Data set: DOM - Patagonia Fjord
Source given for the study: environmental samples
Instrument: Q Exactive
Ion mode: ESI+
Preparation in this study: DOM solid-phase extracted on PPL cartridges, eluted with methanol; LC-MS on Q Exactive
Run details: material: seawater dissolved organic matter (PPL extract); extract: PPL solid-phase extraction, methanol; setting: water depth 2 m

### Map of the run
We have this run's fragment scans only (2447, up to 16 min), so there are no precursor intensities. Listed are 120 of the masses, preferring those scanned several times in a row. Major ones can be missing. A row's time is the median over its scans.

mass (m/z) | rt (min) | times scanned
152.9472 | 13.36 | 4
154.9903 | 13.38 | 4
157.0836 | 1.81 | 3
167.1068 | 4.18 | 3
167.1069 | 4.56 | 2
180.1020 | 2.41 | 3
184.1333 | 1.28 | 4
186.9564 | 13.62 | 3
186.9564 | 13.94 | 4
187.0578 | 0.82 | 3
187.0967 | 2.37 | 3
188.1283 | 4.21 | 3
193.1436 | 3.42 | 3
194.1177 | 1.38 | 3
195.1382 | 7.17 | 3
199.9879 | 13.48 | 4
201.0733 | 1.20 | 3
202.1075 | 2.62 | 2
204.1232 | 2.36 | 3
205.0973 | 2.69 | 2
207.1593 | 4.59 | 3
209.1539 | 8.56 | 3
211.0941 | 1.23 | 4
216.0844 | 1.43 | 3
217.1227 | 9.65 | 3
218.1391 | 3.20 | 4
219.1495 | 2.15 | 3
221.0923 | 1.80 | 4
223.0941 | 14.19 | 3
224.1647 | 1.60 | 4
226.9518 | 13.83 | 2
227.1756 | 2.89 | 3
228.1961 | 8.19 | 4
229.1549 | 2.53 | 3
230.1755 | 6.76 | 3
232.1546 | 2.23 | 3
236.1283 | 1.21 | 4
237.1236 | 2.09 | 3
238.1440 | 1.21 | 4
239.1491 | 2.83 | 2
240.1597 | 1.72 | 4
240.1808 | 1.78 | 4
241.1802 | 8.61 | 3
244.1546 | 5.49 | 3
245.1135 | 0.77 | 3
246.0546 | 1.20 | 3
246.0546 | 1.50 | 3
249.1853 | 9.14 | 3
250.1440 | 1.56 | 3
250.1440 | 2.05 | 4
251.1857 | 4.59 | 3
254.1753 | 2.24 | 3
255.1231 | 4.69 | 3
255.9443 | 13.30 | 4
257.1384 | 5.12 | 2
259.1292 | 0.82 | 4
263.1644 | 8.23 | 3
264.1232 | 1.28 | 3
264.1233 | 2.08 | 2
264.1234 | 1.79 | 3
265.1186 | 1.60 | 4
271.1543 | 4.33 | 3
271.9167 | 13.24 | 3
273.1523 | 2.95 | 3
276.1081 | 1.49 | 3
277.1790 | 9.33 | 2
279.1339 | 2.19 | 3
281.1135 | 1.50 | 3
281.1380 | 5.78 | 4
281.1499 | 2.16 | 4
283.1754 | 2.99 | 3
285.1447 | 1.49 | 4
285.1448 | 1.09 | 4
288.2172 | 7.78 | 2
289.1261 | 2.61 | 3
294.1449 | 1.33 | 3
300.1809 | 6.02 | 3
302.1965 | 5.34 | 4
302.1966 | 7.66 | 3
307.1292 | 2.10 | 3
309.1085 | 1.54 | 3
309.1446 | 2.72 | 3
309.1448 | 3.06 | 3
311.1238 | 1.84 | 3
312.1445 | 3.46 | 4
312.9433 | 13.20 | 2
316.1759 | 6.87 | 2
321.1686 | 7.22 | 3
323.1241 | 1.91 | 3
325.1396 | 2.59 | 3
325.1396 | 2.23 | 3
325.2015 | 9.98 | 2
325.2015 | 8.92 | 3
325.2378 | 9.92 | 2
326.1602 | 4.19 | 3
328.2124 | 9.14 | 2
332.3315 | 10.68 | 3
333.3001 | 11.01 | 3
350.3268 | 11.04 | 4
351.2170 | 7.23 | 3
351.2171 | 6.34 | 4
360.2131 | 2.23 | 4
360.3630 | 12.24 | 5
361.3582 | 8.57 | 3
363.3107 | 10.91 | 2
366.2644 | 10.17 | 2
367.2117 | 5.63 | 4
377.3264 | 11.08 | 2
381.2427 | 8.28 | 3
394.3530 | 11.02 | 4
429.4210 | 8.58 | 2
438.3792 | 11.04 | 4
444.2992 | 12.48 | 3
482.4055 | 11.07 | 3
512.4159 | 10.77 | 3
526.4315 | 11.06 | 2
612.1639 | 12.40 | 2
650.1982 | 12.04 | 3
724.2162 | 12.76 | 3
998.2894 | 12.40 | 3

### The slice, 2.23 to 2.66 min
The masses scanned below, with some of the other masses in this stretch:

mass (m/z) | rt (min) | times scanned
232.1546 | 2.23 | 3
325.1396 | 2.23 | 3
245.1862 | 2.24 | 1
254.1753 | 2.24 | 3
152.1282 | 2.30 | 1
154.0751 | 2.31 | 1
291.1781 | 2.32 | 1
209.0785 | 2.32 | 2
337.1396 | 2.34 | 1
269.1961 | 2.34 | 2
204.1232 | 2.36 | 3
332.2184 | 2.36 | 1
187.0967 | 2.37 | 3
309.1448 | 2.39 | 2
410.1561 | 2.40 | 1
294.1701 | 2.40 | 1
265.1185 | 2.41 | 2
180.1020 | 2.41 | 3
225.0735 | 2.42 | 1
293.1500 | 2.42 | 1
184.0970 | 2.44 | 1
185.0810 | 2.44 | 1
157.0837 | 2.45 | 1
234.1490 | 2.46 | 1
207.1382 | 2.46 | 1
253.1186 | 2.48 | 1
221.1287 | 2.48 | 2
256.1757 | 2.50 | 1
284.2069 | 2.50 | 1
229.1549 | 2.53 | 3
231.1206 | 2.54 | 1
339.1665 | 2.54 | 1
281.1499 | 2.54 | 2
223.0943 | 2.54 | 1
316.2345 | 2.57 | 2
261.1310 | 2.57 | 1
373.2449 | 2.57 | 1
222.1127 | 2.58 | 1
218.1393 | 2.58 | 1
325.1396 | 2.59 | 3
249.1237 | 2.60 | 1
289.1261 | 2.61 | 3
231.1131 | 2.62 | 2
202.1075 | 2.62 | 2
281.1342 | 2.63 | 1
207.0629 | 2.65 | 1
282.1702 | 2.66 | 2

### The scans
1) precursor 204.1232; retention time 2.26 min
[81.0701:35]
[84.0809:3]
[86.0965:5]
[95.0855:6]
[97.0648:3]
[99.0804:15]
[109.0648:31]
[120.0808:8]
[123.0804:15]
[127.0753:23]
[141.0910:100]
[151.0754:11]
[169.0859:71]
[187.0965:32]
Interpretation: C9H18NO4+; most likely C9H14O4 as [M+NH4]+. No structure assigned.
Annotated peaks:
- 81.0701 C6H9+
- 95.0855 C7H11+
- 99.0804 C6H11O+
- 109.0648 C7H9O+
- 127.0753 C7H11O2+
- 141.0910 C8H13O2+
- 151.0754 C9H11O2+
- 169.0859 C9H13O3+
- 187.0965 C9H15O4+

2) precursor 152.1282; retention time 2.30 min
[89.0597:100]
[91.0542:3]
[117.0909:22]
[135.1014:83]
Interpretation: [M+NH4]+ of C6H14O3, probably 2-(2-Ethoxyethoxy)ethanol, CCOCCOCCO. Likely class: Organooxygen compounds.
Candidates for C6H14O3 [M+NH4]+, with the chance of each:
- 2-(2-Ethoxyethoxy)ethanol, CCOCCOCCO (77%)
- other (23%)
Annotated peaks:
- 89.0597 C4H9O2+
- 117.0909 C6H13O2+
- 135.1014 C6H15O3+

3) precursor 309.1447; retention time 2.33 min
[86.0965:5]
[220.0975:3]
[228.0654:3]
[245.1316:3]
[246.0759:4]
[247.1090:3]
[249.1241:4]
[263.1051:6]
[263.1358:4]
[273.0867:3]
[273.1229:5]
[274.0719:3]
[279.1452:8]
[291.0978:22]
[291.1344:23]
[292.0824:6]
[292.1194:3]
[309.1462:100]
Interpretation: Ion formula C15H21N2O5+; adduct and structure open.

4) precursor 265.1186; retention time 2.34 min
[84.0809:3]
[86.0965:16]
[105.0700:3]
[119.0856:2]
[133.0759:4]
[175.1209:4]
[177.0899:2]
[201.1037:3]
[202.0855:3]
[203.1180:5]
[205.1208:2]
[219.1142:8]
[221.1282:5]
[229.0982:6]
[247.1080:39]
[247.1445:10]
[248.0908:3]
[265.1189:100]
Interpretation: C13H17N2O4+; most likely C13H16N2O4 as [M+H]+. No structure assigned.
Annotated peaks:
- 84.0809 C5H10N+
- 86.0965 C5H12N+
- 105.0700 C8H9+
- 119.0856 C9H11+
- 133.0759 C8H9N2+
- 202.0855 C12H12NO2+
- 203.1180 C12H15N2O+
- 221.1282 C12H17N2O2+
- 229.0982 C13H13N2O2+
- 247.1080 C13H15N2O3+
- 248.0908 C13H14NO4+
- 265.1189 precursor

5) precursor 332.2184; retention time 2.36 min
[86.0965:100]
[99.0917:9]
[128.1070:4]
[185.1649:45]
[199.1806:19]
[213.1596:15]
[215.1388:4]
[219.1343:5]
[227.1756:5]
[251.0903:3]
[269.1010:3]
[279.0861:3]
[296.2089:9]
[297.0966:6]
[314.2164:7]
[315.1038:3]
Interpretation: C15H30N3O5+; most likely C15H29N3O5 as [M+H]+. No structure assigned. Likely class: Polypeptides.
Candidates for C15H29N3O5 [M+H]+, with the chance of each:
- Ile-Val-Thr, CCC(C)C(N)C(=O)NC(C(=O)NC(C(=O)O)C(C)O)C(C)C (26%)
- Leu-Val-Thr, CC(C)CC(N)C(=O)NC(C(=O)NC(C(=O)O)C(C)O)C(C)C (21%)
- other (53%)
Annotated peaks:
- 86.0965 C5H12N+
- 99.0917 C5H11N2+
- 128.1070 C7H14NO+
- 185.1649 C10H21N2O+
- 199.1806 C11H23N2O+
- 213.1596 C11H21N2O2+
- 215.1388 C10H19N2O3+
- 219.1343 C9H19N2O4+
- 227.1756 C12H23N2O2+

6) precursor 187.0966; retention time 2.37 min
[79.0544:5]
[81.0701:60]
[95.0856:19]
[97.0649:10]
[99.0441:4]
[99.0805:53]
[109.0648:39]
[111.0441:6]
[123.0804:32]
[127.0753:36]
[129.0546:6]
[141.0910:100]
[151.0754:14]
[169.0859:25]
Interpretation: Appears at about the same time as scan 1, and together they fit one molecule, C9H14O4, as [M+NH4]+ there and [M+H]+ here. The ion is then C9H15O4+.
Annotated peaks:
- 79.0544 C6H7+
- 81.0701 C6H9+
- 95.0856 C7H11+
- 97.0649 C6H9O+
- 99.0441 C5H7O2+
- 99.0805 C6H11O+
- 109.0648 C7H9O+
- 111.0441 C6H7O2+
- 127.0753 C7H11O2+
- 129.0546 C6H9O3+
- 141.0910 C8H13O2+
- 151.0754 C9H11O2+
- 169.0859 C9H13O3+

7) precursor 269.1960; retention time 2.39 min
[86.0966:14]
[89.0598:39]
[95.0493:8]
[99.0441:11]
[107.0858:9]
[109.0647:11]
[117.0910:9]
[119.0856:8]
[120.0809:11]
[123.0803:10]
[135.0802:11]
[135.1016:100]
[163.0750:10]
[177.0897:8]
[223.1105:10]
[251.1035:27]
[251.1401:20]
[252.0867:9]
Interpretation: Comes out with scan 2, and the two masses fit one molecule, C6H14O3, as [M+NH4]+ there and [2M+H]+ here. Without that clue: Possibly a dimer of the ion at 135.1016. By mass alone: 135.1016 C6H15O3+, 120.0809 C8H10N+, 86.0966 C5H12N+.

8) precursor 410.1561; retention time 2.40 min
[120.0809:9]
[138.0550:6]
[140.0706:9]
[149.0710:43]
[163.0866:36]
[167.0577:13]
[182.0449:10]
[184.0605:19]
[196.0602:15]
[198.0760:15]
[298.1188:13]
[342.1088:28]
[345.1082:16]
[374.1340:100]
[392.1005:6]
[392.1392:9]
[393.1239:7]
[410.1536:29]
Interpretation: Tentative composition C18H24N3O8+.
Annotated peaks:
- 120.0809 C8H10N+
- 138.0550 C7H8NO2+
- 140.0706 C7H10NO2+
- 149.0710 C8H9N2O+
- 163.0866 C9H11N2O+
- 167.0577 C8H9NO3+•
- 182.0449 C8H8NO4+
- 184.0605 C8H10NO4+
- 196.0602 C9H10NO4+
- 198.0760 C9H12NO4+
- 298.1188 C16H16N3O3+
- 342.1088 C17H16N3O5+
- 345.1082 C17H17N2O6+
- 374.1340 C18H20N3O6+
- 410.1536 precursor

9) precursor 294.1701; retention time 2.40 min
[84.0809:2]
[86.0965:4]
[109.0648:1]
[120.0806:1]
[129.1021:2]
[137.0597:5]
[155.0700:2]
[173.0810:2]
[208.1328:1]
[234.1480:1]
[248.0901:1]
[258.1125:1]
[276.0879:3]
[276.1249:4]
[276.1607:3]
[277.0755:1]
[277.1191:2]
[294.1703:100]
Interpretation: Ion formula C16H24NO4+; adduct and structure open.
Annotated peaks:
- 84.0809 C5H10N+
- 86.0965 C5H12N+
- 109.0648 C7H9O+
- 120.0806 C8H10N+
- 137.0597 C8H9O2+
- 155.0700 C8H11O3+
- 173.0810 C8H13O4+
- 208.1328 C12H18NO2+
- 234.1480 C14H20NO2+
- 294.1703 precursor

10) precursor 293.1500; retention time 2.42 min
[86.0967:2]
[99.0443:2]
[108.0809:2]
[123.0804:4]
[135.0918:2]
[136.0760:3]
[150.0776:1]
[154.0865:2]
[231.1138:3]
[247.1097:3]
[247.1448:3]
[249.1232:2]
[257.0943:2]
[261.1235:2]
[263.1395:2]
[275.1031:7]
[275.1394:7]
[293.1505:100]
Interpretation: Tentative composition C15H21N2O4+.
Annotated peaks:
- 86.0967 C5H12N+
- 99.0443 C5H7O2+
- 108.0809 C7H10N+
- 135.0918 C8H11N2+
- 136.0760 C8H10NO+
- 154.0865 C8H12NO2+
- 231.1138 C13H15N2O2+
- 247.1448 C14H19N2O2+
- 249.1232 C13H17N2O3+
- 261.1235 C14H17N2O3+
- 263.1395 C14H19N2O3+
- 275.1394 C15H19N2O3+
- 293.1505 precursor

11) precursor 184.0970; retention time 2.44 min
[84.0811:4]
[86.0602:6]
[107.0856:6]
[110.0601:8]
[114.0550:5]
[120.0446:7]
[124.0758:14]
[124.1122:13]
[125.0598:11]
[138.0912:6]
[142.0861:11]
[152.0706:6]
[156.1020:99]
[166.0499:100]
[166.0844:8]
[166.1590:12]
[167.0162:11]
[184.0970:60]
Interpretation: C9H14NO3+; most likely C9H13NO3 as [M+H]+. No structure assigned.
Candidates for C9H13NO3 [M+H]+, with the chance of each:
- 3-acetyl-5-propylpyrrolidine-2,4-dione, CCCC1NC(=O)C(C(C)=O)C1=O (13%)
- other (87%)
Annotated peaks:
- 84.0811 C5H10N+
- 86.0602 C4H8NO+
- 107.0856 C8H11+
- 110.0601 C6H8NO+
- 114.0550 C5H8NO2+
- 120.0446 C7H6NO+
- 124.0758 C7H10NO+
- 125.0598 C7H9O2+
- 138.0912 C8H12NO+
- 142.0861 C7H12NO2+
- 152.0706 C8H10NO2+
- 156.1020 C8H14NO2+
- 184.0970 precursor

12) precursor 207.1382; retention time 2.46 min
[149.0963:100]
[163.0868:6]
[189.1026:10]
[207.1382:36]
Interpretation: Ion formula C13H19O2+; adduct and structure open.
Annotated peaks:
- 149.0963 C10H13O+
- 207.1382 precursor

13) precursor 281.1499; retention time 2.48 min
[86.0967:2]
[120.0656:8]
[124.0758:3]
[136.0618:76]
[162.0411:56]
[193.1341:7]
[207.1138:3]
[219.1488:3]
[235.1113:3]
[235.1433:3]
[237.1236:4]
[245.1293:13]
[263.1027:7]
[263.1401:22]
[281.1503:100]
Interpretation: Tentative composition C14H21N2O4+.

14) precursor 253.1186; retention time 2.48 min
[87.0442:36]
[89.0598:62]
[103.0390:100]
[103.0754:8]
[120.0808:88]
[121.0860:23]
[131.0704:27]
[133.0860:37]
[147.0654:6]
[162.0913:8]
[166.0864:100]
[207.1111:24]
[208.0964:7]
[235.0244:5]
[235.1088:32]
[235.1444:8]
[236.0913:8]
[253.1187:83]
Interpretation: Tentatively Ser-phe, NC(CO)C(=O)NC(Cc1ccccc1)C(=O)O or a related isomer (C12H16N2O4, [M+H]+). Likely class: Carboxylic acids and derivatives.
Annotated peaks:
- 87.0442 C4H7O2+
- 89.0598 C4H9O2+
- 103.0390 C4H7O3+
- 103.0754 C5H11O2+
- 120.0808 C8H10N+
- 131.0704 C6H11O3+
- 147.0654 C6H11O4+
- 162.0913 C10H12NO+
- 166.0864 C9H12NO2+
- 208.0964 C11H14NO3+
- 236.0913 C12H14NO4+
- 253.1187 precursor

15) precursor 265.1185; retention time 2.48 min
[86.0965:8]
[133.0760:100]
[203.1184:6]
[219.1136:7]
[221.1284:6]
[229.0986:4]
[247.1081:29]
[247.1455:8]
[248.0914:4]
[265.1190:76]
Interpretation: C13H17N2O4+; most likely C13H16N2O4 as [M+H]+. No structure assigned. This scan alone may not settle the call.
Annotated peaks:
- 86.0965 C5H12N+
- 133.0760 C8H9N2+
- 203.1184 C12H15N2O+
- 219.1136 C12H15N2O2+
- 221.1284 C12H17N2O2+
- 247.1081 C13H15N2O3+
- 265.1190 precursor

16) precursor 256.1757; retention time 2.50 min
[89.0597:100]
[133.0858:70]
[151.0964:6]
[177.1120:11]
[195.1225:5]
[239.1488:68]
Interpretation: Best structure, with high confidence: pentaethylene glycol, OCCOCCOCCOCCOCCO (C10H22O6, [M+NH4]+). Likely class: Organooxygen compounds.
Candidates for C10H22O6 [M+NH4]+, with the chance of each:
- pentaethylene glycol, OCCOCCOCCOCCOCCO (91%)
- other (9%)
Annotated peaks:
- 89.0597 C4H9O2+
- 151.0964 C6H15O4+
- 177.1120 C8H17O4+
- 195.1225 C8H19O5+
- 239.1488 C10H23O6+

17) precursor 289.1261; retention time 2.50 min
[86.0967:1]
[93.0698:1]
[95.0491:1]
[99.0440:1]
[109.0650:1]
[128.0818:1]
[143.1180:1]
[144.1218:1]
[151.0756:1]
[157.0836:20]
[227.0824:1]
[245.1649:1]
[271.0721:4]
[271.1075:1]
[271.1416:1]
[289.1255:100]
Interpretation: C11H22NaO7+; most likely C11H22O7 as [M+Na]+. No structure assigned. This ion alone may not settle the call.
Annotated peaks:
- 109.0650 C7H9O+
- 157.0836 C6H14NaO3+
- 289.1255 precursor

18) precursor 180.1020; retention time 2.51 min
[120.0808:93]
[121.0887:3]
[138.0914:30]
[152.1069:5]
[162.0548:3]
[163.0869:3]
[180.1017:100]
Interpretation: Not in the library, but it fragments like N-acetylphenylalanine (CC(=O)NC(Cc1ccccc1)C(=O)O) offset by -27.9949 = -CO. 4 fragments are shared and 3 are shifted. So [M+H]+ of C10H13NO2. The link is tentative.
Annotated peaks:
- 120.0808 C8H10N+
- 138.0914 C8H12NO+
- 180.1017 precursor

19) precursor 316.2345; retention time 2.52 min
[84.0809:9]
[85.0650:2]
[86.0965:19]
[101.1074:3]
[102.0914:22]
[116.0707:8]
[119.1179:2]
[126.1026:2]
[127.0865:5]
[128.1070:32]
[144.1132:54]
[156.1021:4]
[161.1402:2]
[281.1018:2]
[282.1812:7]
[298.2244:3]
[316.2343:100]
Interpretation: C14H30N5O3+; most likely C14H29N5O3 as [M+H]+. No structure assigned. Likely class: Carboxylic acids and derivatives.
Annotated peaks:
- 84.0809 C5H10N+
- 86.0965 C5H12N+
- 101.1074 C5H13N2+
- 102.0914 C5H12NO+
- 116.0707 C5H10NO2+
- 119.1179 C5H15N2O+
- 127.0865 C6H11N2O+
- 128.1070 C7H14NO+
- 144.1132 C6H14N3O+
- 156.1021 C8H14NO2+
- 161.1402 C6H17N4O+
- 298.2244 C14H28N5O2+
- 316.2343 precursor

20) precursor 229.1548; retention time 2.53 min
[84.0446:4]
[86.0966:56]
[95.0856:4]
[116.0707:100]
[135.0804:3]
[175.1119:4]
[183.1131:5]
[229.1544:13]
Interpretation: Tentatively H-Ile-Pro-OH, CCC(C)C(N)C(=O)N1CCCC1C(=O)O or a related isomer (C11H20N2O3, [M+H]+). Likely class: Carboxylic acids and derivatives.
Candidates for C11H20N2O3 [M+H]+, with the chance of each:
- H-Ile-Pro-OH, CCC(C)C(N)C(=O)N1CCCC1C(=O)O (18%)
- Leucylproline, CC(C)CC(N)C(=O)N1CCCC1C(=O)O (14%)
- other (68%)
Annotated peaks:
- 86.0966 C5H12N+
- 116.0707 C5H10NO2+
- 183.1131 C9H15N2O2+
- 229.1544 precursor

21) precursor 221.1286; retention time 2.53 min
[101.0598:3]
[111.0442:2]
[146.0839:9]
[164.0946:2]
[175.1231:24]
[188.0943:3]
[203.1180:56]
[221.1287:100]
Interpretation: C12H17N2O2+; most likely C12H16N2O2 as [M+H]+. No structure assigned.
Annotated peaks:
- 101.0598 C5H9O2+
- 111.0442 C6H7O2+
- 146.0839 C9H10N2+•
- 175.1231 C11H15N2+
- 203.1180 C12H15N2O+
- 221.1287 precursor

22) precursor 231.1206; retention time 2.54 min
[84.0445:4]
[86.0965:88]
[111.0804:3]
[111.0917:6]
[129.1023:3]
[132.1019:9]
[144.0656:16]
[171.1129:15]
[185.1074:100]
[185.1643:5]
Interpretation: By mass alone: 171.1129 C8H15N2O2+, 111.0917 C6H11N2+, 86.0965 C5H12N+. Often a marker: 86.0965 (leucine or isoleucine immonium); isomers are possible.

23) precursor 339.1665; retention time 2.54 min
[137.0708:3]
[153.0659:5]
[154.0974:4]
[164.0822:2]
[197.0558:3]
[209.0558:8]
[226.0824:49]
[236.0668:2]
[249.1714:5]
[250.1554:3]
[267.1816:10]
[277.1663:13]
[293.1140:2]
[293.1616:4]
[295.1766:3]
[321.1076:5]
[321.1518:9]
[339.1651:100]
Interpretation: Tentative composition C15H23N4O5+.
Annotated peaks:
- 137.0708 C7H9N2O+
- 153.0659 C7H9N2O2+
- 154.0974 C7H12N3O+
- 164.0822 C8H10N3O+
- 197.0558 C8H9N2O4+
- 209.0558 C9H9N2O4+
- 226.0824 C9H12N3O4+
- 236.0668 C10H10N3O4+
- 249.1714 C13H21N4O+
- 250.1554 C13H20N3O2+
- 267.1816 C13H23N4O2+
- 277.1663 C14H21N4O2+
- 293.1616 C14H21N4O3+
- 295.1766 C14H23N4O3+
- 339.1651 precursor

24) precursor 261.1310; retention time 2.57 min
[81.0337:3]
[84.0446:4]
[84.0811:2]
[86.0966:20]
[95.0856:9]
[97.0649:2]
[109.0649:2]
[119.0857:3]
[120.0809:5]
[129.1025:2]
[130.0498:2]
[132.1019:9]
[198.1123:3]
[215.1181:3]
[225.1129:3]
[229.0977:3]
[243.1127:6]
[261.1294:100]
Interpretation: Elutes with scan 16, and the two masses fit one molecule, C10H22O6, as [M+NH4]+ there and [M+Na]+ here. From this scan alone: Formula candidates: C8H17N6O4+ 0.20. By mass alone: 132.1019 C6H14NO2+, 129.1025 C6H13N2O+, 120.0809 C8H10N+, 119.0857 C9H11+, 109.0649 C7H9O+, 97.0649 C6H9O+, 95.0856 C7H11+, 86.0966 C5H12N+, 84.0811 C5H10N+, 84.0446 C4H6NO+, 81.0337 C5H5O+. Often a marker: 120.0809 (phenylalanine immonium), 86.0966 (leucine or isoleucine immonium), 84.0446 (glutamate or glutamine fragment); isomers are possible.

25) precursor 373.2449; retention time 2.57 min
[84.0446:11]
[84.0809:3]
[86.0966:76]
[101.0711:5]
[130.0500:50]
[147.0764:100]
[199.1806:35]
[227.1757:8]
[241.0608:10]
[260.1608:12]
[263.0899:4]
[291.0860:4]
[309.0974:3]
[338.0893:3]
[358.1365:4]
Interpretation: C17H33N4O5+; most likely C17H32N4O5 as [M+H]+. No structure assigned. Likely class: Polypeptides.
Candidates for C17H32N4O5 [M+H]+, with the chance of each:
- Leu-Leu-Gln, CC(C)CC(N)C(=O)NC(CC(C)C)C(=O)NC(CCC(N)=O)C(=O)O (12%)
- Ile-Ile-Gln, CCC(C)C(N)C(=O)NC(C(=O)NC(CCC(N)=O)C(=O)O)C(C)CC (9%)
- Leu-Ile-Gln, CCC(C)C(NC(=O)C(N)CC(C)C)C(=O)NC(CCC(N)=O)C(=O)O (8%)
- Ile-Leu-Gln, CCC(C)C(N)C(=O)NC(CC(C)C)C(=O)NC(CCC(N)=O)C(=O)O (7%)
- other (64%)
Annotated peaks:
- 84.0446 C4H6NO+
- 86.0966 C5H12N+
- 101.0711 C4H9N2O+
- 130.0500 C5H8NO3+
- 147.0764 C5H11N2O3+
- 199.1806 C11H23N2O+
- 227.1757 C12H23N2O2+
- 260.1608 C11H22N3O4+

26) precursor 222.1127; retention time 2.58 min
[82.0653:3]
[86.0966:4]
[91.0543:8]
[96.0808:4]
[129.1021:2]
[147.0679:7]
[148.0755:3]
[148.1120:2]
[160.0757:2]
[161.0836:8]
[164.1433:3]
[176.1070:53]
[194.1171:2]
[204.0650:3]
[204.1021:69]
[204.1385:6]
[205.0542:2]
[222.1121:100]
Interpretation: C12H16NO3+; most likely C12H15NO3 as [M+H]+. No structure assigned.
Annotated peaks:
- 82.0653 C5H8N+
- 86.0966 C5H12N+
- 91.0543 C7H7+
- 96.0808 C6H10N+
- 147.0679 C9H9NO+•
- 148.0755 C9H10NO+
- 161.0836 C10H11NO+•
- 176.1070 C11H14NO+
- 204.1021 C12H14NO2+
- 222.1121 precursor

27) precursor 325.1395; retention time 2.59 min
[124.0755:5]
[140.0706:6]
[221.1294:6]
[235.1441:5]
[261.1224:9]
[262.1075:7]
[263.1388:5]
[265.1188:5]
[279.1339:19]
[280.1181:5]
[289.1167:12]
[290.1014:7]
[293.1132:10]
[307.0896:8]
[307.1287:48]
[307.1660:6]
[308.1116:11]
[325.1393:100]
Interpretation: Ion formula C15H21N2O6+; adduct and structure open.
Annotated peaks:
- 124.0755 C7H10NO+
- 140.0706 C7H10NO2+
- 221.1294 C12H17N2O2+
- 235.1441 C13H19N2O2+
- 262.1075 C14H16NO4+
- 263.1388 C14H19N2O3+
- 265.1188 C13H17N2O4+
- 279.1339 C14H19N2O4+
- 280.1181 C14H18NO5+
- 290.1014 C15H16NO5+
- 293.1132 C14H17N2O5+
- 307.1287 C15H19N2O5+
- 325.1393 precursor

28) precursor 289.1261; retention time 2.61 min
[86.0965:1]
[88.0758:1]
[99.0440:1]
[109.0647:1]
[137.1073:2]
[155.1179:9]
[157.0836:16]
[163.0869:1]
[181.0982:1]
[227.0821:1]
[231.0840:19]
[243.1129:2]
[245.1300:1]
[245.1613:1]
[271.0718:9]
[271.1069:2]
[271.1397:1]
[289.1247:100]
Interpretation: C11H22NaO7+; most likely C11H22O7 as [M+Na]+. No structure assigned. This ion alone may not settle the call.
Annotated peaks:
- 99.0440 C5H7O2+
- 109.0647 C7H9O+
- 157.0836 C6H14NaO3+
- 231.0840 C8H16NaO6+
- 289.1247 precursor

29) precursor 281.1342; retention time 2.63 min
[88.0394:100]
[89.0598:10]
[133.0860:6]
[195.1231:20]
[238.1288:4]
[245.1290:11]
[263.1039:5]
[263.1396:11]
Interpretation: C10H21N2O7+; most likely C10H20N2O7 as [M+H]+. No structure assigned. Likely class: Carboxylic acids and derivatives.
Candidates for C10H20N2O7 [M+H]+, with the chance of each:
- 2-[2-[2-(2-carbamoyloxyethoxy)ethoxy]ethoxy]ethyl carbamate, NC(=O)OCCOCCOCCOCCOC(N)=O (35%)
- NC(=O)NC(=O)OCCOCCOCCOCCO (in silico) (12%)
- other (53%)
Annotated peaks:
- 88.0394 C3H6NO2+
- 89.0598 C4H9O2+
- 195.1231 C8H19O5+

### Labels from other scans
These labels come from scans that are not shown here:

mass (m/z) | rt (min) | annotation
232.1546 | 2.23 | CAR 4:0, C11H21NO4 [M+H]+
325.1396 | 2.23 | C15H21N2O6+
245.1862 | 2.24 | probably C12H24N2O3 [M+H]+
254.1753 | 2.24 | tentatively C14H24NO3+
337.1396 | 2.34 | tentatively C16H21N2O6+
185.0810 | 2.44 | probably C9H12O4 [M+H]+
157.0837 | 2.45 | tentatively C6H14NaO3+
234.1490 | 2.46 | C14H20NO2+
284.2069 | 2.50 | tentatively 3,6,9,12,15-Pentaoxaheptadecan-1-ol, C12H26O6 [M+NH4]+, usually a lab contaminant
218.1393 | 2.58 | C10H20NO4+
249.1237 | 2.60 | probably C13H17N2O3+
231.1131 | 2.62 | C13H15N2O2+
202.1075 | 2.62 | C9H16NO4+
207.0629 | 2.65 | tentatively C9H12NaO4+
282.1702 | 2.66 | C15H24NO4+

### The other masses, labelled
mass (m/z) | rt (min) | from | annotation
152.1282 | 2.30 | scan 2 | likely 2-(2-Ethoxyethoxy)ethanol, C6H14O3 [M+NH4]+, usually a lab contaminant
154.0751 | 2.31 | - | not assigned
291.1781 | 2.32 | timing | probably [2M+Na]+ of the molecule that gives 152.1282 (likely 2-(2-Ethoxyethoxy)ethanol), usually a lab contaminant
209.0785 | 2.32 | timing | probably [M+Na]+ of the molecule that gives 204.1232 (C9H14O4)
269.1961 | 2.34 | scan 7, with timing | probably [2M+H]+ of the molecule that gives 152.1282 (likely 2-(2-Ethoxyethoxy)ethanol), usually a lab contaminant
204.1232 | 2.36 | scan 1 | probably C9H14O4 [M+NH4]+
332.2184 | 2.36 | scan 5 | probably C15H29N3O5 [M+H]+
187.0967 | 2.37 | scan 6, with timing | probably [M+H]+ of the molecule that gives 204.1232 (C9H14O4)
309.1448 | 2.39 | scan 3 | probably C15H21N2O5+
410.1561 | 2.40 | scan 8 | tentatively C18H24N3O8+
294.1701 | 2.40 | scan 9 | C16H24NO4+
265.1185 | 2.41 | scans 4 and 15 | probably C13H16N2O4 [M+H]+
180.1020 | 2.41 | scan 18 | probably C10H13NO2 [M+H]+
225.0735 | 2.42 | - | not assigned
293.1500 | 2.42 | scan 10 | tentatively C15H21N2O4+
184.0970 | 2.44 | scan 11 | probably C9H13NO3 [M+H]+
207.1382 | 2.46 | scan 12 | C13H19O2+
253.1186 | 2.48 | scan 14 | tentatively Ser-phe or an isomer, C12H16N2O4 [M+H]+
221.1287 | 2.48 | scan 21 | probably C12H16N2O2 [M+H]+
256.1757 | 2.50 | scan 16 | pentaethylene glycol, C10H22O6 [M+NH4]+, usually a lab contaminant
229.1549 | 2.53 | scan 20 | tentatively H-Ile-Pro-OH or an isomer, C11H20N2O3 [M+H]+
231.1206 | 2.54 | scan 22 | not assigned
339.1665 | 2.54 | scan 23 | tentatively C15H23N4O5+
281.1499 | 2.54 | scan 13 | tentatively C14H21N2O4+
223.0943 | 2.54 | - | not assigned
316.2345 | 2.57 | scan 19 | probably C14H29N5O3 [M+H]+
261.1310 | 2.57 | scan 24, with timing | probably [M+Na]+ of the molecule that gives 256.1757 (pentaethylene glycol), usually a lab contaminant
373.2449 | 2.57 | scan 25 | probably C17H32N4O5 [M+H]+
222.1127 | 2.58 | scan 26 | probably C12H15NO3 [M+H]+
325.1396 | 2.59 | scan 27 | C15H21N2O6+
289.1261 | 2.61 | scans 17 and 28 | probably C11H22O7 [M+Na]+
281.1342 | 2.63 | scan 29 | probably C10H20N2O7 [M+H]+

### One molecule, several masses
- At 2.30 min, 3 masses probably come from one molecule, likely 2-(2-Ethoxyethoxy)ethanol (C6H14O3), usually a lab contaminant: 152.1282 [M+NH4]+, 269.1961 [2M+H]+ and 291.1781 [2M+Na]+.
- At 2.36 min, 3 masses probably come from one molecule, C9H14O4: 204.1232 [M+NH4]+, 187.0967 [M+H]+ and 209.0785 [M+Na]+.
- At 2.50 min, 2 masses probably come from one molecule, pentaethylene glycol (C10H22O6), usually a lab contaminant: 256.1757 [M+NH4]+ and 261.1310 [M+Na]+.